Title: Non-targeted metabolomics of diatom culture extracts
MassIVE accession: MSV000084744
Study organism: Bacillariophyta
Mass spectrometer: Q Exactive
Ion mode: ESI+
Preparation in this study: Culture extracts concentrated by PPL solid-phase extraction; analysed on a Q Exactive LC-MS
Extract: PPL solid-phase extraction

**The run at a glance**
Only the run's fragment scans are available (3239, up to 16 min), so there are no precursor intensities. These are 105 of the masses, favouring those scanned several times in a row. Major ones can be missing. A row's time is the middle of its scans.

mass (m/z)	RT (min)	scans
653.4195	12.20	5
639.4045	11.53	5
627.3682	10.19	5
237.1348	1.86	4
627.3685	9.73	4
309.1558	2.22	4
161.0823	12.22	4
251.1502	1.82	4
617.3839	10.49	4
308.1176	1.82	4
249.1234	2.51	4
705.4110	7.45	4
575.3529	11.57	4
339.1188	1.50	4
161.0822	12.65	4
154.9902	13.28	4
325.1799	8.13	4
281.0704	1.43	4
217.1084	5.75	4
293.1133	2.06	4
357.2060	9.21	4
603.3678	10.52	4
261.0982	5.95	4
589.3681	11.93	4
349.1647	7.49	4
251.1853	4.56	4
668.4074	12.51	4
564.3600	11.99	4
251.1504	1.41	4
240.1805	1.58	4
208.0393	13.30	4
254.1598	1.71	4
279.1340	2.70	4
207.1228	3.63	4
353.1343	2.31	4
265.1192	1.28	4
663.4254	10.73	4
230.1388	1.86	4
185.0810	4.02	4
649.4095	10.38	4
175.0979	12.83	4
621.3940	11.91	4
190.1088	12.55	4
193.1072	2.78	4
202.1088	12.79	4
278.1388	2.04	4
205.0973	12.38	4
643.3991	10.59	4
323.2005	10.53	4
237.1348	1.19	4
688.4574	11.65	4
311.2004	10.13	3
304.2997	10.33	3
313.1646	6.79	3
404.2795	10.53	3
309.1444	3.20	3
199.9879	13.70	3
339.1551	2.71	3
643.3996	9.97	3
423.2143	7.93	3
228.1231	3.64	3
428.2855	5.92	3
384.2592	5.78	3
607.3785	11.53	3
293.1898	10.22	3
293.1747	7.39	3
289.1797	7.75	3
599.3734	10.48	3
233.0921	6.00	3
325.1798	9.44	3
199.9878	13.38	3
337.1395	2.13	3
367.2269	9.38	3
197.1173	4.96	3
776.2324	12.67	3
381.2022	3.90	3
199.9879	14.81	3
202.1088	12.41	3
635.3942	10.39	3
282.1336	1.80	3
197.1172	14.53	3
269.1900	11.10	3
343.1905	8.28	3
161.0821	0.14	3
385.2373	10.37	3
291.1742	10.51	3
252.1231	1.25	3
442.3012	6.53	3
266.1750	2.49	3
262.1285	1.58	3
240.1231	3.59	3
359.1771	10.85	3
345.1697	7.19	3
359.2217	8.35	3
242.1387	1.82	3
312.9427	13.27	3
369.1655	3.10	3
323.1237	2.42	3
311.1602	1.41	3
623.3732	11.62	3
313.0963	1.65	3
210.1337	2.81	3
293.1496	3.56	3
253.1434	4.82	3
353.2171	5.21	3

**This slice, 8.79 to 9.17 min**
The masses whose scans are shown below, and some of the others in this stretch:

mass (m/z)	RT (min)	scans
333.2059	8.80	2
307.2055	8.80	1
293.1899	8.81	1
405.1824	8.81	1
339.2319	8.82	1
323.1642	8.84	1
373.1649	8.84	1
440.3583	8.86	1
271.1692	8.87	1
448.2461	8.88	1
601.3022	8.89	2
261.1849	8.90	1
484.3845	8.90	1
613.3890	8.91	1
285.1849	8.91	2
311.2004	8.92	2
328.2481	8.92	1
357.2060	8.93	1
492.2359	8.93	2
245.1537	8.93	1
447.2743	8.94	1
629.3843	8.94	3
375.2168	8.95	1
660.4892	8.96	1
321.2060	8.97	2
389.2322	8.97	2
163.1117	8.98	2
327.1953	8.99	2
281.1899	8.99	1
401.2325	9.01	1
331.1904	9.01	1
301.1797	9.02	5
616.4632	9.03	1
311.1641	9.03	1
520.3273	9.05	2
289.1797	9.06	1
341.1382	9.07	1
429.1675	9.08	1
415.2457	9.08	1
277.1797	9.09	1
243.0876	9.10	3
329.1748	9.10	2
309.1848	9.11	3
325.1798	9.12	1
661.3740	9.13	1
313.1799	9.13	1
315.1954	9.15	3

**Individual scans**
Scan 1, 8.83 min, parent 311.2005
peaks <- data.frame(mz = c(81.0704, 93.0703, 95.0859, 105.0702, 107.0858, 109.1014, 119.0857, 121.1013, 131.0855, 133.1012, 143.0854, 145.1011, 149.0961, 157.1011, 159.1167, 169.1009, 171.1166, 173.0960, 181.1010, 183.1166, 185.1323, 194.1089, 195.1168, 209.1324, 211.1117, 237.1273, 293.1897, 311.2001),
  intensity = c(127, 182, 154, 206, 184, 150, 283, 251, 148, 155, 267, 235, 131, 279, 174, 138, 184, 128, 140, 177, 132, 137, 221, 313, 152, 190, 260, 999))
Composition C21H27O2+; not identified further. Estimated probability 1.00.
Assigned peaks:
- m/z 81.0704 C6H9+
- m/z 93.0703 C7H9+
- m/z 95.0859 C7H11+
- m/z 105.0702 C8H9+
- m/z 107.0858 C8H11+
- m/z 109.1014 C8H13+
- m/z 119.0857 C9H11+
- m/z 131.0855 C10H11+
- m/z 143.0854 C11H11+
- m/z 157.1011 C12H13+
- m/z 159.1167 C12H15+
- m/z 169.1009 C13H13+
- m/z 171.1166 C13H15+
- m/z 173.0960 C12H13O+
- m/z 181.1010 C14H13+
- m/z 183.1166 C14H15+
- m/z 185.1323 C14H17+
- m/z 194.1089 C15H14+•
- m/z 195.1168 C15H15+
- m/z 209.1324 C16H17+
- m/z 211.1117 C15H15O+
- m/z 237.1273 C17H17O+ (C4H10O lost)
- m/z 293.1897 C21H25O+ (H2O lost)
- m/z 311.2001 C21H27O2+ precursor

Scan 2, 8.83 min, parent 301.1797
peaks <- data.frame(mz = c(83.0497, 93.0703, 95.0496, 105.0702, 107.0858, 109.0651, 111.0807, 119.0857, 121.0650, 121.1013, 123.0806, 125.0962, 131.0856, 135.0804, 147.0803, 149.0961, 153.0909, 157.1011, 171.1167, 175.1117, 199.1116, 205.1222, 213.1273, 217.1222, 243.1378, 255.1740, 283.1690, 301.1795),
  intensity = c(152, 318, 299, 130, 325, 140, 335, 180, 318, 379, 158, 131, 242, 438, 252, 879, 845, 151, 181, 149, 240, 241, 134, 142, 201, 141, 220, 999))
Composition C19H25O3+; not identified further. Estimated probability 1.00.
Assigned peaks:
- m/z 83.0497 C5H7O+
- m/z 93.0703 C7H9+
- m/z 95.0496 C6H7O+
- m/z 105.0702 C8H9+
- m/z 107.0858 C8H11+
- m/z 109.0651 C7H9O+
- m/z 111.0807 C7H11O+
- m/z 119.0857 C9H11+
- m/z 121.0650 C8H9O+
- m/z 125.0962 C8H13O+
- m/z 131.0856 C10H11+
- m/z 147.0803 C10H11O+
- m/z 153.0909 C9H13O2+
- m/z 157.1011 C12H13+
- m/z 171.1167 C13H15+
- m/z 175.1117 C12H15O+
- m/z 199.1116 C14H15O+
- m/z 205.1222 C13H17O2+ (C6H8O lost)
- m/z 213.1273 C15H17O+ (C4H8O2 lost)
- m/z 217.1222 C14H17O2+ (C5H8O lost)
- m/z 243.1378 C16H19O2+ (C3H6O lost)
- m/z 255.1740 C18H23O+ (CH2O2 lost)
- m/z 283.1690 C19H23O2+ (H2O lost)
- m/z 301.1795 C19H25O3+ precursor

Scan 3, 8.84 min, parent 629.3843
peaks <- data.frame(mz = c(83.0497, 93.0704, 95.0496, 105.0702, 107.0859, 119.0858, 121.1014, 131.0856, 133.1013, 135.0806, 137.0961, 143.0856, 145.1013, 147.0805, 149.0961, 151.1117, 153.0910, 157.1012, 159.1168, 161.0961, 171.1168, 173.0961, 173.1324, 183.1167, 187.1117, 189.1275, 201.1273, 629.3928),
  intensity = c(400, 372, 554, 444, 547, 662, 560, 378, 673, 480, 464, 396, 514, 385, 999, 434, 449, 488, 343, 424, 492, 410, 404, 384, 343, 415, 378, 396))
C40H53O6+; most likely C40H52O6 as [M+H]+. No structure assigned. Estimated probability 0.93.
Assigned peaks:
- m/z 83.0497 C5H7O+
- m/z 93.0704 C7H9+
- m/z 95.0496 C6H7O+
- m/z 105.0702 C8H9+
- m/z 107.0859 C8H11+
- m/z 119.0858 C9H11+
- m/z 131.0856 C10H11+
- m/z 137.0961 C9H13O+
- m/z 143.0856 C11H11+
- m/z 147.0805 C10H11O+
- m/z 151.1117 C10H15O+
- m/z 153.0910 C9H13O2+
- m/z 157.1012 C12H13+
- m/z 159.1168 C12H15+
- m/z 161.0961 C11H13O+
- m/z 171.1168 C13H15+
- m/z 173.0961 C12H13O+
- m/z 173.1324 C13H17+
- m/z 183.1167 C14H15+
- m/z 187.1117 C13H15O+
- m/z 189.1275 C13H17O+
- m/z 201.1273 C14H17O+

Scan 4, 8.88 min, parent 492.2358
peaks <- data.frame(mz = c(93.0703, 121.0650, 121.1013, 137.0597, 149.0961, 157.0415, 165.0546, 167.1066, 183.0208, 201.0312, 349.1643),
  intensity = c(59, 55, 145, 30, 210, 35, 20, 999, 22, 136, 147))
Fragments with one fitting formula: 167.1066 C10H15O2+, 121.0650 C8H9O+, 93.0703 C7H9+. Ranked ion formulas (unconfirmed): C22H39NO9P+ 0.47; C27H35NNaO6+ 0.21.

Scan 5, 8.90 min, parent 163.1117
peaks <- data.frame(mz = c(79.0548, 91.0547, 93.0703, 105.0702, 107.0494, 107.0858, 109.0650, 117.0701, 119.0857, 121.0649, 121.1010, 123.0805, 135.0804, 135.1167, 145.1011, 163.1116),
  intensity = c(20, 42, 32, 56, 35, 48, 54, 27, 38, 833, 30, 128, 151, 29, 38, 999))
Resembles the [M+H]+ spectrum of 2-Methyl-5-(prop-1-en-2-yl)cyclohex-3-enone (C=C(C)C1C=CC(C)C(=O)C1, m/z 151.1117); the precursor differs by +C. Formula C11H14O, [M+H]+. The link is tentative.
Assigned peaks:
- m/z 91.0547 C7H7+ (C4H8O lost)
- m/z 93.0703 C7H9+ (C4H6O lost)
- m/z 105.0702 C8H9+ (C3H6O lost)
- m/z 107.0494 C7H7O+ (C4H8 lost)
- m/z 107.0858 C8H11+ (C3H4O lost)
- m/z 109.0650 C7H9O+ (C4H6 lost)
- m/z 117.0701 C9H9+ (C2H6O lost)
- m/z 119.0857 C9H11+ (C2H4O lost)
- m/z 121.0649 C8H9O+ (C3H6 lost)
- m/z 135.1167 C10H15+ (CO lost)
- m/z 163.1116 C11H15O+ precursor

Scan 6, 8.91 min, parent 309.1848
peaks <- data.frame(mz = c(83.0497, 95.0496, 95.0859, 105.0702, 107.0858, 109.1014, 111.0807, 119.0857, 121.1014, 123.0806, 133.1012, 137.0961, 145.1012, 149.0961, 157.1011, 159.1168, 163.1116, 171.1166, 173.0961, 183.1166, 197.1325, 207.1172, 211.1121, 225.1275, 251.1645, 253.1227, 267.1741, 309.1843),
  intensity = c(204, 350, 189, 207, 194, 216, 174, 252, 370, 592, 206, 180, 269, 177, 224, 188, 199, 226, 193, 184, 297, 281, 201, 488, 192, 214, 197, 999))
Composition C21H25O2+; not identified further. Estimated probability 1.00.
Assigned peaks:
- m/z 83.0497 C5H7O+
- m/z 95.0496 C6H7O+
- m/z 95.0859 C7H11+
- m/z 105.0702 C8H9+
- m/z 107.0858 C8H11+
- m/z 109.1014 C8H13+
- m/z 111.0807 C7H11O+
- m/z 119.0857 C9H11+
- m/z 137.0961 C9H13O+
- m/z 157.1011 C12H13+
- m/z 159.1168 C12H15+
- m/z 163.1116 C11H15O+
- m/z 171.1166 C13H15+
- m/z 173.0961 C12H13O+
- m/z 183.1166 C14H15+
- m/z 197.1325 C15H17+
- m/z 207.1172 C16H15+
- m/z 211.1121 C15H15O+ (C6H10O lost)
- m/z 225.1275 C16H17O+ (C5H8O lost)
- m/z 253.1227 C17H17O2+ (C4H8 lost)
- m/z 267.1741 C19H23O+ (C2H2O lost)
- m/z 309.1843 C21H25O2+ precursor

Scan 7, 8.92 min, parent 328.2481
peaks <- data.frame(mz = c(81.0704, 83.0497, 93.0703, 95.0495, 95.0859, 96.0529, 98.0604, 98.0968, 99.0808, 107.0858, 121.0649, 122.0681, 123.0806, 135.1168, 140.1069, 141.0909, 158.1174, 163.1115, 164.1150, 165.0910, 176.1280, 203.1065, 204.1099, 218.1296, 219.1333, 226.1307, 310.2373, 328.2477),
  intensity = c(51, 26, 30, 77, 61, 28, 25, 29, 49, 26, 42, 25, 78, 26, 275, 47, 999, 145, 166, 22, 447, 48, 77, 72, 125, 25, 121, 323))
[M+H]+ of C18H33NO4; probably CC(C)CC1NC(=O)CCCCCCCC(C)OC(=O)CC1O or a near isomer. Estimated probability 0.73.
Assigned peaks:
- m/z 81.0704 C6H9+
- m/z 95.0495 C6H7O+
- m/z 95.0859 C7H11+
- m/z 99.0808 C6H11O+
- m/z 121.0649 C8H9O+
- m/z 140.1069 C8H14NO+
- m/z 141.0909 C8H13O2+
- m/z 158.1174 C8H16NO2+
- m/z 163.1115 C11H15O+
- m/z 176.1280 C8H18NO3+
- m/z 310.2373 C18H32NO3+ (H2O lost)
- m/z 328.2477 C18H34NO4+ precursor
Structure candidates for C18H33NO4 [M+H]+, most likely first:
- CC(C)CC1NC(=O)CCCCCCCC(C)OC(=O)CC1O (30%)
- not listed (70%)

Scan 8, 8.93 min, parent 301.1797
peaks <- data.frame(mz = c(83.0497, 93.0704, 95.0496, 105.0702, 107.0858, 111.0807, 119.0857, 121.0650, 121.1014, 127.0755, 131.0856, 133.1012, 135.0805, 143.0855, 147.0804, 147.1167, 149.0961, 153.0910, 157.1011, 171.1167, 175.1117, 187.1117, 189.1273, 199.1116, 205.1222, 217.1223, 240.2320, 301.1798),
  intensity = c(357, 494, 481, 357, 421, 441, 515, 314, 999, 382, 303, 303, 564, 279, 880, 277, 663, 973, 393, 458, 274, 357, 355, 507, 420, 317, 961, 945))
Composition C19H25O3+; not identified further. Estimated probability 1.00.
Assigned peaks:
- m/z 83.0497 C5H7O+
- m/z 93.0704 C7H9+
- m/z 95.0496 C6H7O+
- m/z 105.0702 C8H9+
- m/z 107.0858 C8H11+
- m/z 111.0807 C7H11O+
- m/z 119.0857 C9H11+
- m/z 121.0650 C8H9O+
- m/z 127.0755 C7H11O2+
- m/z 131.0856 C10H11+
- m/z 143.0855 C11H11+
- m/z 147.0804 C10H11O+
- m/z 147.1167 C11H15+
- m/z 153.0910 C9H13O2+
- m/z 157.1011 C12H13+
- m/z 171.1167 C13H15+
- m/z 175.1117 C12H15O+
- m/z 187.1117 C13H15O+
- m/z 189.1273 C13H17O+
- m/z 199.1116 C14H15O+
- m/z 205.1222 C13H17O2+ (C6H8O lost)
- m/z 217.1223 C14H17O2+ (C5H8O lost)
- m/z 301.1798 C19H25O3+ precursor

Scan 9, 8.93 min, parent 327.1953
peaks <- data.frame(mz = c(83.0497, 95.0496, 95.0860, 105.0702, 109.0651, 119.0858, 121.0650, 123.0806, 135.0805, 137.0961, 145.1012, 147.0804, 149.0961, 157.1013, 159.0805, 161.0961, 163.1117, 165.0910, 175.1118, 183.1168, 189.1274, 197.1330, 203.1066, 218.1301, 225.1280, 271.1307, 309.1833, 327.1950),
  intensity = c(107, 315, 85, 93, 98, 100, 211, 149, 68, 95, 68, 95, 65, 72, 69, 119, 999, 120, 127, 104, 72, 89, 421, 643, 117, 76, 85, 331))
Composition C21H27O3+; not identified further. Estimated probability 1.00.
Assigned peaks:
- m/z 83.0497 C5H7O+
- m/z 95.0496 C6H7O+
- m/z 95.0860 C7H11+
- m/z 105.0702 C8H9+
- m/z 109.0651 C7H9O+
- m/z 119.0858 C9H11+
- m/z 121.0650 C8H9O+
- m/z 137.0961 C9H13O+
- m/z 147.0804 C10H11O+
- m/z 157.1013 C12H13+
- m/z 159.0805 C11H11O+
- m/z 161.0961 C11H13O+
- m/z 163.1117 C11H15O+
- m/z 165.0910 C10H13O2+
- m/z 175.1118 C12H15O+
- m/z 183.1168 C14H15+
- m/z 189.1274 C13H17O+
- m/z 197.1330 C15H17+
- m/z 203.1066 C13H15O2+
- m/z 218.1301 C14H18O2+•
- m/z 225.1280 C16H17O+
- m/z 327.1950 C21H27O3+ precursor

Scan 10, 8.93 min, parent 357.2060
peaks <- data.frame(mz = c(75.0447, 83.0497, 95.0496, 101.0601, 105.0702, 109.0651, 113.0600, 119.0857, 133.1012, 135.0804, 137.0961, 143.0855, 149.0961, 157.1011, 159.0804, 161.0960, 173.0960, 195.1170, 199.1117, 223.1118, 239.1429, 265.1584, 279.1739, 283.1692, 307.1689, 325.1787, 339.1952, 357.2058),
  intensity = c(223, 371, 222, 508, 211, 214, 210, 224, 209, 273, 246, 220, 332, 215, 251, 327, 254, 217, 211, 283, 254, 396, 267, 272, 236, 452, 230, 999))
Composition C22H29O4+; not identified further. Estimated probability 1.00.
Assigned peaks:
- m/z 75.0447 C3H7O2+
- m/z 83.0497 C5H7O+
- m/z 95.0496 C6H7O+
- m/z 101.0601 C5H9O2+
- m/z 105.0702 C8H9+
- m/z 109.0651 C7H9O+
- m/z 113.0600 C6H9O2+
- m/z 119.0857 C9H11+
- m/z 137.0961 C9H13O+
- m/z 143.0855 C11H11+
- m/z 157.1011 C12H13+
- m/z 159.0804 C11H11O+
- m/z 161.0960 C11H13O+
- m/z 173.0960 C12H13O+
- m/z 195.1170 C15H15+
- m/z 199.1117 C14H15O+
- m/z 223.1118 C16H15O+
- m/z 239.1429 C17H19O+
- m/z 265.1584 C19H21O+ (C3H8O3 lost)
- m/z 279.1739 C20H23O+ (C2H6O3 lost)
- m/z 283.1692 C19H23O2+ (C3H6O2 lost)
- m/z 307.1689 C21H23O2+
- m/z 339.1952 C22H27O3+ (H2O lost)
- m/z 357.2058 C22H29O4+ precursor

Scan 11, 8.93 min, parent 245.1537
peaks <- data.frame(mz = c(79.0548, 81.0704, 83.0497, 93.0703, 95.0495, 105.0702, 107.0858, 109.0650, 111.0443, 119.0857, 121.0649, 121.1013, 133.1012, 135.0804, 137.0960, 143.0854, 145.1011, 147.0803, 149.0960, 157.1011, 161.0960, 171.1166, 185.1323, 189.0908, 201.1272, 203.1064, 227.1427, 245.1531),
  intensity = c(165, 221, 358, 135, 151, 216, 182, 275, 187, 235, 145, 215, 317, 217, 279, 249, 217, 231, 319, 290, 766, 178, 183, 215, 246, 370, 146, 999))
Composition C16H21O2+; not identified further. Estimated probability 1.00.
Assigned peaks:
- m/z 79.0548 C6H7+
- m/z 81.0704 C6H9+
- m/z 83.0497 C5H7O+
- m/z 93.0703 C7H9+
- m/z 95.0495 C6H7O+
- m/z 105.0702 C8H9+
- m/z 107.0858 C8H11+
- m/z 109.0650 C7H9O+
- m/z 111.0443 C6H7O2+
- m/z 119.0857 C9H11+
- m/z 121.0649 C8H9O+
- m/z 137.0960 C9H13O+
- m/z 143.0854 C11H11+
- m/z 147.0803 C10H11O+ (C6H10O lost)
- m/z 157.1011 C12H13+ (C4H8O2 lost)
- m/z 161.0960 C11H13O+ (C5H8O lost)
- m/z 171.1166 C13H15+ (C3H6O2 lost)
- m/z 185.1323 C14H17+ (C2H4O2 lost)
- m/z 189.0908 C12H13O2+ (C4H8 lost)
- m/z 201.1272 C14H17O+ (C2H4O lost)
- m/z 203.1064 C13H15O2+ (C3H6 lost)
- m/z 227.1427 C16H19O+ (H2O lost)
- m/z 245.1531 C16H21O2+ precursor

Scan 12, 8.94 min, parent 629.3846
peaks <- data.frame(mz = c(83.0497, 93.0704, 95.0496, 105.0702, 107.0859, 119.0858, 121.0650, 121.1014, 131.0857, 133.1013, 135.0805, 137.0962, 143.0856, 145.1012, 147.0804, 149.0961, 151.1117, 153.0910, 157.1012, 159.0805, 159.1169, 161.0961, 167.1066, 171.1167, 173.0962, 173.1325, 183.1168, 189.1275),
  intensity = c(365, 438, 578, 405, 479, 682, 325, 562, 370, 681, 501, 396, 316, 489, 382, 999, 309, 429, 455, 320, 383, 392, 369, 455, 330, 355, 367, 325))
C40H53O6+; most likely C40H52O6 as [M+H]+. No structure assigned. Estimated probability 0.93.
Assigned peaks:
- m/z 83.0497 C5H7O+
- m/z 93.0704 C7H9+
- m/z 95.0496 C6H7O+
- m/z 105.0702 C8H9+
- m/z 107.0859 C8H11+
- m/z 119.0858 C9H11+
- m/z 121.0650 C8H9O+
- m/z 131.0857 C10H11+
- m/z 137.0962 C9H13O+
- m/z 143.0856 C11H11+
- m/z 147.0804 C10H11O+
- m/z 151.1117 C10H15O+
- m/z 153.0910 C9H13O2+
- m/z 157.1012 C12H13+
- m/z 159.0805 C11H11O+
- m/z 159.1169 C12H15+
- m/z 161.0961 C11H13O+
- m/z 167.1066 C10H15O2+
- m/z 171.1167 C13H15+
- m/z 173.0962 C12H13O+
- m/z 173.1325 C13H17+
- m/z 183.1168 C14H15+
- m/z 189.1275 C13H17O+

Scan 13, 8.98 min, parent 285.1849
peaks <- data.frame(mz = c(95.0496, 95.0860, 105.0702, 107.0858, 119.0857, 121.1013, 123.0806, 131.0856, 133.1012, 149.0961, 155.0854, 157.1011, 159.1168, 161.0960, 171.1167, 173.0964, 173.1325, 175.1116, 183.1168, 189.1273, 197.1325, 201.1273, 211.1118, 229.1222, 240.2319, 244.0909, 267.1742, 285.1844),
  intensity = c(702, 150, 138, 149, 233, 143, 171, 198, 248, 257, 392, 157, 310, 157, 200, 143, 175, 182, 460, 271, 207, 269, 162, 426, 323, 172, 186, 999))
Composition C19H25O2+; not identified further. Estimated probability 1.00.
Assigned peaks:
- m/z 95.0496 C6H7O+
- m/z 95.0860 C7H11+
- m/z 105.0702 C8H9+
- m/z 107.0858 C8H11+
- m/z 119.0857 C9H11+
- m/z 131.0856 C10H11+
- m/z 155.0854 C12H11+
- m/z 157.1011 C12H13+
- m/z 159.1168 C12H15+
- m/z 161.0960 C11H13O+
- m/z 171.1167 C13H15+
- m/z 173.0964 C12H13O+
- m/z 173.1325 C13H17+
- m/z 175.1116 C12H15O+
- m/z 183.1168 C14H15+
- m/z 189.1273 C13H17O+ (C6H8O lost)
- m/z 197.1325 C15H17+ (C4H8O2 lost)
- m/z 201.1273 C14H17O+ (C5H8O lost)
- m/z 211.1118 C15H15O+ (C4H10O lost)
- m/z 229.1222 C15H17O2+ (C4H8 lost)
- m/z 267.1742 C19H23O+ (H2O lost)
- m/z 285.1844 C19H25O2+ precursor

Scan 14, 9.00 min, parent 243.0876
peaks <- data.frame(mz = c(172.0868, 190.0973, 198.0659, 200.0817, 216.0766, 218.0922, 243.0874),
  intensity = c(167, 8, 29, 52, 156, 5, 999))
[M+H]+ of lumichrome (C12H10N4O2); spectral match. n1c(O)nc2nc3cc(C)c(C)cc3nc2c1O.
Assigned peaks:
- m/z 172.0868 C10H10N3+ (C2HNO2 lost)
- m/z 198.0659 C11H8N3O+ (CH3NO lost)
- m/z 200.0817 C11H10N3O+ (HNCO lost)
- m/z 216.0766 C11H10N3O2+ (HCN lost)
- m/z 243.0874 C12H11N4O2+ precursor

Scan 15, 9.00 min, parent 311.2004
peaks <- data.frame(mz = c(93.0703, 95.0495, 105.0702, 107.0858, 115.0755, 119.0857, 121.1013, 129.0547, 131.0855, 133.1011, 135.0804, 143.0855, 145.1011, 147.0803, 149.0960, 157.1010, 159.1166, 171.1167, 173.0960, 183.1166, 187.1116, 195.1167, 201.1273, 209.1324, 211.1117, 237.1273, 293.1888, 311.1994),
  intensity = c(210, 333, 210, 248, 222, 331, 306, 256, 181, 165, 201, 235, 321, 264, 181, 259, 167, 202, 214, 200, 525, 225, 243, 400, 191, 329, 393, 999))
Composition C21H27O2+; not identified further. Estimated probability 1.00.
Assigned peaks:
- m/z 93.0703 C7H9+
- m/z 95.0495 C6H7O+
- m/z 105.0702 C8H9+
- m/z 107.0858 C8H11+
- m/z 115.0755 C6H11O2+
- m/z 119.0857 C9H11+
- m/z 131.0855 C10H11+
- m/z 143.0855 C11H11+
- m/z 147.0803 C10H11O+
- m/z 157.1010 C12H13+
- m/z 159.1166 C12H15+
- m/z 171.1167 C13H15+
- m/z 173.0960 C12H13O+
- m/z 183.1166 C14H15+
- m/z 187.1116 C13H15O+
- m/z 195.1167 C15H15+
- m/z 201.1273 C14H17O+
- m/z 209.1324 C16H17+
- m/z 211.1117 C15H15O+
- m/z 237.1273 C17H17O+ (C4H10O lost)
- m/z 311.1994 C21H27O2+ precursor

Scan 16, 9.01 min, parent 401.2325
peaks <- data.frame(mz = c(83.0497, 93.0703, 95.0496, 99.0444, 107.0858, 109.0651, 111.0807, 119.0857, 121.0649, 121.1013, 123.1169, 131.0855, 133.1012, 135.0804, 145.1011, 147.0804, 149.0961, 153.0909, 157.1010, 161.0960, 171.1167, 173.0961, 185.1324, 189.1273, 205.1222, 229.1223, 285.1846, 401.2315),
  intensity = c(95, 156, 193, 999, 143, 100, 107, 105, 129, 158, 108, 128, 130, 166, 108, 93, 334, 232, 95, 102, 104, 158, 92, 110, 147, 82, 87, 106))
Composition C24H33O5+; not identified further. Estimated probability 1.00.
Assigned peaks:
- m/z 83.0497 C5H7O+
- m/z 93.0703 C7H9+
- m/z 95.0496 C6H7O+
- m/z 99.0444 C5H7O2+
- m/z 107.0858 C8H11+
- m/z 109.0651 C7H9O+
- m/z 111.0807 C7H11O+
- m/z 119.0857 C9H11+
- m/z 121.0649 C8H9O+
- m/z 123.1169 C9H15+
- m/z 131.0855 C10H11+
- m/z 147.0804 C10H11O+
- m/z 153.0909 C9H13O2+
- m/z 157.1010 C12H13+
- m/z 161.0960 C11H13O+
- m/z 171.1167 C13H15+
- m/z 173.0961 C12H13O+
- m/z 185.1324 C14H17+
- m/z 189.1273 C13H17O+
- m/z 205.1222 C13H17O2+
- m/z 229.1223 C15H17O2+
- m/z 285.1846 C19H25O2+
- m/z 401.2315 C24H33O5+ precursor

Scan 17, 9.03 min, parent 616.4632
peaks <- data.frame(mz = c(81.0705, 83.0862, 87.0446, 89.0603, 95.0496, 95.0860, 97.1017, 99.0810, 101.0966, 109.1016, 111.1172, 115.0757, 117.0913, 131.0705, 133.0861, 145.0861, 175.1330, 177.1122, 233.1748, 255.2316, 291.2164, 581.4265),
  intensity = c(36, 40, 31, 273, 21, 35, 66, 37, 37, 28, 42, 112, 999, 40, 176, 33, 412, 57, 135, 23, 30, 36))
[M+NH4]+ of C30H62O11; probably PPG (10), CC(O)COC(C)COC(C)COC(C)COC(C)COC(C)COC(C)COC(C)COC(C)COC(C)CO or a near isomer. Estimated probability 0.89. Class: Organooxygen compounds.
Assigned peaks:
- m/z 83.0862 C6H11+
- m/z 89.0603 C4H9O2+
- m/z 97.1017 C7H13+
- m/z 111.1172 C8H15+
- m/z 115.0757 C6H11O2+
- m/z 117.0913 C6H13O2+
- m/z 131.0705 C6H11O3+
- m/z 175.1330 C9H19O3+
- m/z 177.1122 C8H17O4+
- m/z 233.1748 C12H25O4+
Structure candidates for C30H62O11 [M+NH4]+, most likely first:
- PPG (10), CC(O)COC(C)COC(C)COC(C)COC(C)COC(C)COC(C)COC(C)COC(C)COC(C)CO (47%)
- CC(O)COC(C)COC(C)COC(C)COC(C)COCC(C)OCC(C)OCC(C)OCC(C)OCC(C)O (5%)
- not listed (48%)

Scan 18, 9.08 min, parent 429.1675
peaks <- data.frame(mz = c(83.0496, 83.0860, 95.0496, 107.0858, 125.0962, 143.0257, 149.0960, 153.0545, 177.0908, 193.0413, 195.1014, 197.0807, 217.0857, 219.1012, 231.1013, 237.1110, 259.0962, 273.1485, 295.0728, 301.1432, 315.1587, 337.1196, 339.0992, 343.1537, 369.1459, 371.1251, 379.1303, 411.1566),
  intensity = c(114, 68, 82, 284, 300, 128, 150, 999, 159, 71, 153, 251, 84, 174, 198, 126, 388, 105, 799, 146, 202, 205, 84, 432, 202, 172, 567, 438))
Reads as calcium adduct ion (CaC18H31NO8+). Estimated probability 0.55.

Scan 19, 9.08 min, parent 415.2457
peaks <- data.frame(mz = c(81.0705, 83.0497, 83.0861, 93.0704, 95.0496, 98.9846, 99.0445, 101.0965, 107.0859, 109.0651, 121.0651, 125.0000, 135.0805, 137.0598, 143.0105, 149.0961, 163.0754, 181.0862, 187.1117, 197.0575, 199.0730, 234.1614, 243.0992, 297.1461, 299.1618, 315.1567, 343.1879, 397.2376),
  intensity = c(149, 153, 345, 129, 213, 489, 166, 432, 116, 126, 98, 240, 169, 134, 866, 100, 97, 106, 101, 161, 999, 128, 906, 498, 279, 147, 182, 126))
Tentatively bis(2-butoxyethyl) 2-(3-hydroxybutoxy)ethyl phosphate, CCCCOCCOP(=O)(OCCOCCCC)OCCOCCC(C)O (C18H39O8P, [M+H]+). Estimated probability 0.56. Class: Organic phosphoric acids and derivatives.
Assigned peaks:
- m/z 81.0705 C6H9+
- m/z 83.0497 C5H7O+
- m/z 83.0861 C6H11+
- m/z 93.0704 C7H9+
- m/z 95.0496 C6H7O+
- m/z 98.9846 H4O4P+
- m/z 99.0445 C5H7O2+
- m/z 101.0965 C6H13O+
- m/z 107.0859 C8H11+
- m/z 109.0651 C7H9O+
- m/z 121.0651 C8H9O+
- m/z 125.0000 C2H6O4P+
- m/z 137.0598 C8H9O2+
- m/z 143.0105 C2H8O5P+
- m/z 163.0754 C10H11O2+
- m/z 181.0862 C10H13O3+
- m/z 187.1117 C13H15O+
- m/z 197.0575 C6H14O5P+
- m/z 199.0730 C6H16O5P+
- m/z 234.1614 C15H22O2+•
- m/z 243.0992 C8H20O6P+
- m/z 297.1461 C12H26O6P+
- m/z 299.1618 C12H28O6P+
- m/z 315.1567 C12H28O7P+
- m/z 343.1879 C14H32O7P+ (C4H8O lost)
Structure candidates for C18H39O8P [M+H]+, most likely first:
- bis(2-butoxyethyl) 2-(3-hydroxybutoxy)ethyl phosphate, CCCCOCCOP(=O)(OCCOCCCC)OCCOCCC(C)O (56%)
- bis(2-butoxyethyl) 2-(4-hydroxybutoxy)ethyl phosphate, CCCCOCCOP(=O)(OCCOCCCC)OCCOCCCCO (10%)
- bis(2-butoxyethyl) 2-(1-hydroxybutoxy)ethyl phosphate, CCCCOCCOP(=O)(OCCOCCCC)OCCOC(O)CCC (5%)
- bis(2-butoxyethyl) 2-(2-hydroxybutoxy)ethyl phosphate, CCCCOCCOP(=O)(OCCOCCCC)OCCOCC(O)CC (in silico) (4%)
- not listed (25%)

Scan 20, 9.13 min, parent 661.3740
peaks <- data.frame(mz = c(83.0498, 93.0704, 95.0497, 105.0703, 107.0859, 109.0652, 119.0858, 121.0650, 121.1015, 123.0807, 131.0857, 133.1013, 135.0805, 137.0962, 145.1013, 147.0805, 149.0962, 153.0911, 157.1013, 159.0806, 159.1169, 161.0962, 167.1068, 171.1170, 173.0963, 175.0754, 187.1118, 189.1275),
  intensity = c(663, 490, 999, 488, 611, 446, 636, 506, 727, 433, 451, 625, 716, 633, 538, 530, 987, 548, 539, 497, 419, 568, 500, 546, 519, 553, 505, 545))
Best ion formula, uncertain: C40H53O8+. Estimated probability 0.57.
Assigned peaks:
- m/z 83.0498 C5H7O+
- m/z 93.0704 C7H9+
- m/z 95.0497 C6H7O+
- m/z 105.0703 C8H9+
- m/z 107.0859 C8H11+
- m/z 109.0652 C7H9O+
- m/z 119.0858 C9H11+
- m/z 121.0650 C8H9O+
- m/z 131.0857 C10H11+
- m/z 137.0962 C9H13O+
- m/z 147.0805 C10H11O+
- m/z 153.0911 C9H13O2+
- m/z 157.1013 C12H13+
- m/z 159.0806 C11H11O+
- m/z 159.1169 C12H15+
- m/z 161.0962 C11H13O+
- m/z 167.1068 C10H15O2+
- m/z 171.1170 C13H15+
- m/z 173.0963 C12H13O+
- m/z 175.0754 C11H11O2+
- m/z 187.1118 C13H15O+
- m/z 189.1275 C13H17O+

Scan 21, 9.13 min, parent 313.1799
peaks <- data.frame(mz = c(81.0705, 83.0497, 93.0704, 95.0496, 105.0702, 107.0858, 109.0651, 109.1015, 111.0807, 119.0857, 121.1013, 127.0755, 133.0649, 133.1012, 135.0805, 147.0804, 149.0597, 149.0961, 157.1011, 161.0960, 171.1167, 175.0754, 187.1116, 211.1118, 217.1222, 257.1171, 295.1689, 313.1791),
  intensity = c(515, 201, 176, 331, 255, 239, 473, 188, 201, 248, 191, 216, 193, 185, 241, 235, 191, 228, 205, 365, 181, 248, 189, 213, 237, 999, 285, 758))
Composition C20H25O3+; not identified further. Estimated probability 1.00.
Assigned peaks:
- m/z 81.0705 C6H9+
- m/z 83.0497 C5H7O+
- m/z 93.0704 C7H9+
- m/z 95.0496 C6H7O+
- m/z 105.0702 C8H9+
- m/z 107.0858 C8H11+
- m/z 109.0651 C7H9O+
- m/z 109.1015 C8H13+
- m/z 111.0807 C7H11O+
- m/z 119.0857 C9H11+
- m/z 127.0755 C7H11O2+
- m/z 133.0649 C9H9O+
- m/z 147.0804 C10H11O+
- m/z 149.0597 C9H9O2+
- m/z 157.1011 C12H13+
- m/z 161.0960 C11H13O+
- m/z 171.1167 C13H15+
- m/z 175.0754 C11H11O2+
- m/z 187.1116 C13H15O+
- m/z 211.1118 C15H15O+
- m/z 217.1222 C14H17O2+ (C6H8O lost)
- m/z 257.1171 C16H17O3+ (C4H8 lost)
- m/z 295.1689 C20H23O2+ (H2O lost)
- m/z 313.1791 C20H25O3+ precursor

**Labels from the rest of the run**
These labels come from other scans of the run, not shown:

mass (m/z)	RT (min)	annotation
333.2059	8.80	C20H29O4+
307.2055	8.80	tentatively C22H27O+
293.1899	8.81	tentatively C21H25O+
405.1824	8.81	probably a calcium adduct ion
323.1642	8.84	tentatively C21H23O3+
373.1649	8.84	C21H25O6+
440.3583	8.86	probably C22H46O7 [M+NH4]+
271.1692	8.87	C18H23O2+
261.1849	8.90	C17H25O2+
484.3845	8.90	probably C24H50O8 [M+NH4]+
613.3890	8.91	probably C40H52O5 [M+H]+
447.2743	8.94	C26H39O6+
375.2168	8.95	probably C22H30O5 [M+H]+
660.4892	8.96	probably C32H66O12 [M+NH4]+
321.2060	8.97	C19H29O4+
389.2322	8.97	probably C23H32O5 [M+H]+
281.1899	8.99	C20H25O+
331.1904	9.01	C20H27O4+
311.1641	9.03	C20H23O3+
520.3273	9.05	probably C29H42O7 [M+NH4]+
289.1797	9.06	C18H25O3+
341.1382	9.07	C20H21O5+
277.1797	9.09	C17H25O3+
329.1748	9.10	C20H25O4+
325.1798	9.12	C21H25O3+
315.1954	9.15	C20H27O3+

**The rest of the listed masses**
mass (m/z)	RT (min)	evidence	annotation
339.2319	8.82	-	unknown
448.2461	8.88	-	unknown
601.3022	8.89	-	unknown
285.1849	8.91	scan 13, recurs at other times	C19H25O2+ (perhaps background, or a peak's tail)
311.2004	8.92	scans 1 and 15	C21H27O2+
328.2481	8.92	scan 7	likely CC(C)CC1NC(=O)CCCCCCCC(C)OC(=O)CC1O or an isomer, C18H33NO4 [M+H]+
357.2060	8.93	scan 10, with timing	probably [M+H-H2O]+ of the molecule that gives 375.2168 (C22H30O5)
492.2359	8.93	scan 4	unknown
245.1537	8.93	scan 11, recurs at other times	C16H21O2+ (perhaps background, or a peak's tail)
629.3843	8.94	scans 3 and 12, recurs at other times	probably C40H52O6 [M+H]+ (perhaps background, or a peak's tail)
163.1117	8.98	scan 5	probably C11H14O [M+H]+
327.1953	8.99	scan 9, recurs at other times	C21H27O3+ (perhaps background, or a peak's tail)
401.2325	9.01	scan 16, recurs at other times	C24H33O5+ (perhaps background, or a peak's tail)
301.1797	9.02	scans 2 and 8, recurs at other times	C19H25O3+ (perhaps background, or a peak's tail)
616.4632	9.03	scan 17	likely PPG (10) or an isomer, C30H62O11 [M+NH4]+, usually a lab contaminant
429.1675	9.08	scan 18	probably a calcium adduct ion
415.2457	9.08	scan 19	tentatively bis(2-butoxyethyl) 2-(3-hydroxybutoxy)ethyl phosphate, C18H39O8P [M+H]+, usually a lab contaminant
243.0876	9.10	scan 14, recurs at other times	putatively lumichrome, C12H10N4O2 [M+H]+ (perhaps background, or a peak's tail)
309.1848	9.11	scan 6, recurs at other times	C21H25O2+ (perhaps background, or a peak's tail)
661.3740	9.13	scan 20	tentatively C40H53O8+
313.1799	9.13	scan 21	C20H25O3+

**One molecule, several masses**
- At 8.95 min, 2 masses probably come from one molecule, C22H30O5: 375.2168 [M+H]+ and 357.2060 [M+H-H2O]+.